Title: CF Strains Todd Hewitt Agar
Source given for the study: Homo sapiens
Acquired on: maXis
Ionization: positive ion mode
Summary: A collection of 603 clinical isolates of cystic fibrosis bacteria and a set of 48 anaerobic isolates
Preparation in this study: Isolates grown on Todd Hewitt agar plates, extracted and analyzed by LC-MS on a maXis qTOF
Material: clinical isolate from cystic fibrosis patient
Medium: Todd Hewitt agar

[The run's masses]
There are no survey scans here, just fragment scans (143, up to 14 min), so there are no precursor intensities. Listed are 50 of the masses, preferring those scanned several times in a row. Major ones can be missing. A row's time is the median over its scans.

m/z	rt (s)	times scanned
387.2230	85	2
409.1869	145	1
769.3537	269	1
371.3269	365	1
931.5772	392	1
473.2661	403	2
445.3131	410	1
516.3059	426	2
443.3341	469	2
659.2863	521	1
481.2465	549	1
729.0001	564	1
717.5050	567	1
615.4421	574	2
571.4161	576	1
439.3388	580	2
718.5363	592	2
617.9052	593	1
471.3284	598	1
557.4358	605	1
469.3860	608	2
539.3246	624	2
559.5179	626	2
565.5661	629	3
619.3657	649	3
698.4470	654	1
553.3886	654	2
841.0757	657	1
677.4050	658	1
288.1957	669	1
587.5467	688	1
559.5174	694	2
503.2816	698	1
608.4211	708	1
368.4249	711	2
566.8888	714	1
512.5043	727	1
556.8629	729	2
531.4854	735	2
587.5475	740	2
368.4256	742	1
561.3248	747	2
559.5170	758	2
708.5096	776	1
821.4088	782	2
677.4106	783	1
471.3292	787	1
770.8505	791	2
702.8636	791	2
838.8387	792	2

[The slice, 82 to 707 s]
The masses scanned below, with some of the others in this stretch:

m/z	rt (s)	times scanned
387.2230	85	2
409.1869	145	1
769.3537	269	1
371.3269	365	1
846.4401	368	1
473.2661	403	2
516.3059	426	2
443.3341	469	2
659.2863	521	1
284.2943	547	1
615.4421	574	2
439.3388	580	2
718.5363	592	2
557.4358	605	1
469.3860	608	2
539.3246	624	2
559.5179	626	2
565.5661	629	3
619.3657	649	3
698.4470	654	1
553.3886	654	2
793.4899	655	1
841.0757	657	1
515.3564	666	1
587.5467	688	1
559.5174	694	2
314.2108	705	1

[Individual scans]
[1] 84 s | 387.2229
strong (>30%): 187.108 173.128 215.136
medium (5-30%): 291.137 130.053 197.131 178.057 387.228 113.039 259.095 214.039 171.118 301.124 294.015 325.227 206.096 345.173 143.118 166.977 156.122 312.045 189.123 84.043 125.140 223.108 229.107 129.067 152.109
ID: Neutral losses: C3H6 to 345.173. Low-mass fragments fit 113.039 C9H5+. Formula: undetermined. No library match.

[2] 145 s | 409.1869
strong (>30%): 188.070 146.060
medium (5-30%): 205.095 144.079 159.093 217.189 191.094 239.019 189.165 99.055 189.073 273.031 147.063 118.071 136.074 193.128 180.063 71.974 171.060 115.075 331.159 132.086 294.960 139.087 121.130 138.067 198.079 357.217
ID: Ion C22H25N4O4+, likely [M+H]+ of C22H24N4O4; structure open. Confidence 0.83.
Assigned peaks:
205.095 = C11H13N2O2+
193.128 = C6H17N4O3+
189.165 = C14H21+
188.070 = C11H10NO2+
146.060 = C9H8NO+
144.079 = C10H10N+
139.087 = C7H11N2O+
115.075 = C6H11O2+
99.055 = C4H7N2O+

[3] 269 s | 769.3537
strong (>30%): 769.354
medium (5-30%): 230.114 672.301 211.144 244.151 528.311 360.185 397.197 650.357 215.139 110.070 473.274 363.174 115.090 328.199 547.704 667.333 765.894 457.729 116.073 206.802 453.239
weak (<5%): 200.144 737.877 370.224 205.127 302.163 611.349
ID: Ion C39H50N6NaO9+, likely [M+Na]+ of C39H50N6O9; structure open. This ion alone may not settle the call. Confidence 0.86.
Assigned peaks:
769.354 = precursor
200.144 = C14H18N+
110.070 = C5H8N3+

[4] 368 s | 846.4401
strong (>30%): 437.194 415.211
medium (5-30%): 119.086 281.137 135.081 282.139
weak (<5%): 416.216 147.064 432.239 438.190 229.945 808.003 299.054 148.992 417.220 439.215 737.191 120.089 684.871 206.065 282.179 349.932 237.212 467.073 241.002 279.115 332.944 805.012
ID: Ion formula probably C48H64NO12+. This ion alone may not settle the call. Confidence 0.74.
Assigned peaks:
437.194 = C26H29O6+
415.211 = C24H31O6+
281.137 = C15H21O5+
147.064 = C6H11O4+
135.081 = C9H11O+
119.086 = C9H11+

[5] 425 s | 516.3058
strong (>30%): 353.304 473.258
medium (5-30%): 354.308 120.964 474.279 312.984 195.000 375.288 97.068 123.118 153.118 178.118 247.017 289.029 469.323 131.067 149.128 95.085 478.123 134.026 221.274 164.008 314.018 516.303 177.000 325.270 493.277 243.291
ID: Ion formula probably C24H48NNaO7P+.

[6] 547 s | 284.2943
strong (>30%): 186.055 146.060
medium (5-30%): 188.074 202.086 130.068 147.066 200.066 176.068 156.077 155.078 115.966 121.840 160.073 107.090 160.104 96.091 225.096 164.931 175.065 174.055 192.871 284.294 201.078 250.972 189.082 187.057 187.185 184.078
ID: Ion formula probably C18H38NO+. Much of the strong signal is not assigned to this ion.

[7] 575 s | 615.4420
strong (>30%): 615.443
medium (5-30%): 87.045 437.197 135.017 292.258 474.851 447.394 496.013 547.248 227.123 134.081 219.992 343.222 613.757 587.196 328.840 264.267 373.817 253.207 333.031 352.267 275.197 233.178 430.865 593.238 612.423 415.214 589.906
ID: Low-mass fragments fit 134.081 C5H12NO3+, 87.045 C4H7O2+. Formula: undetermined. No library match.

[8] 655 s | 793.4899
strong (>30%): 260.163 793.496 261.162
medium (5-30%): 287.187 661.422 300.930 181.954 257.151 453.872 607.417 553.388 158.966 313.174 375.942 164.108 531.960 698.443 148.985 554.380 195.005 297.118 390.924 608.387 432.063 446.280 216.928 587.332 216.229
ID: Low-mass fragments fit 164.108 C10H14NO+. Formula: undetermined. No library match.

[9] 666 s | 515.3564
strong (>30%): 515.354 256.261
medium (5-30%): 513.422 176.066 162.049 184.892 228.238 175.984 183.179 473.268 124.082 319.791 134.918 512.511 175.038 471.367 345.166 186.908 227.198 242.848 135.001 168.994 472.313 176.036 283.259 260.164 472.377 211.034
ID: Neutral losses: CO2 to 471.367. Formula: undetermined. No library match.

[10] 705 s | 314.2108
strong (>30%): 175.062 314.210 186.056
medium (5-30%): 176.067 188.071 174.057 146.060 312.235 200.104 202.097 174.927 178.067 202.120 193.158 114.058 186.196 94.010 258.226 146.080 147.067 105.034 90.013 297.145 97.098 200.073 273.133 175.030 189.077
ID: Ion C20H28NO2+, likely [M+H]+ of C20H27NO2; structure open. Confidence 0.84.
Assigned peaks:
314.210 = precursor
193.158 = C13H21O+
188.071 = C11H10NO2+
186.056 = C11H8NO2+
146.060 = C9H8NO+
105.034 = C7H5O+

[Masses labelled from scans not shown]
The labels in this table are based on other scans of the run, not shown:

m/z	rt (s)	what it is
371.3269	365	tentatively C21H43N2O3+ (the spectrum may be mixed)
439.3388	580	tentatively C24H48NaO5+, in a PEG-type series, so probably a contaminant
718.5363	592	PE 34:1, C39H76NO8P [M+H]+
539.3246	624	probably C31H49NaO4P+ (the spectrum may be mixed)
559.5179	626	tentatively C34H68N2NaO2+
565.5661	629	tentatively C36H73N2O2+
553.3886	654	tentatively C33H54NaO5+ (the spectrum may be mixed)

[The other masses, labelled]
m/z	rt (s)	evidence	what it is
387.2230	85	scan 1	unknown
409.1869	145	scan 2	probably C22H24N4O4 [M+H]+
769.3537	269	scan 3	probably C39H50N6O9 [M+Na]+
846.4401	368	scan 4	tentatively C48H64NO12+
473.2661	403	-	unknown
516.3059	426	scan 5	tentatively C24H48NNaO7P+
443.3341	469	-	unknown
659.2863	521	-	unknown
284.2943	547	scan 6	tentatively C18H38NO+ (the spectrum may be mixed)
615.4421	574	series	likely a PEG-type polymer or detergent, one of a series with steps of C2H4O
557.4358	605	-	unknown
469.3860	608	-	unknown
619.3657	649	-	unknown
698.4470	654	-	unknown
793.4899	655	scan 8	unknown
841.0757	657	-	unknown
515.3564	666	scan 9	unknown
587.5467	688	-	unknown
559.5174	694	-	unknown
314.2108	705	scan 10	probably C20H27NO2 [M+H]+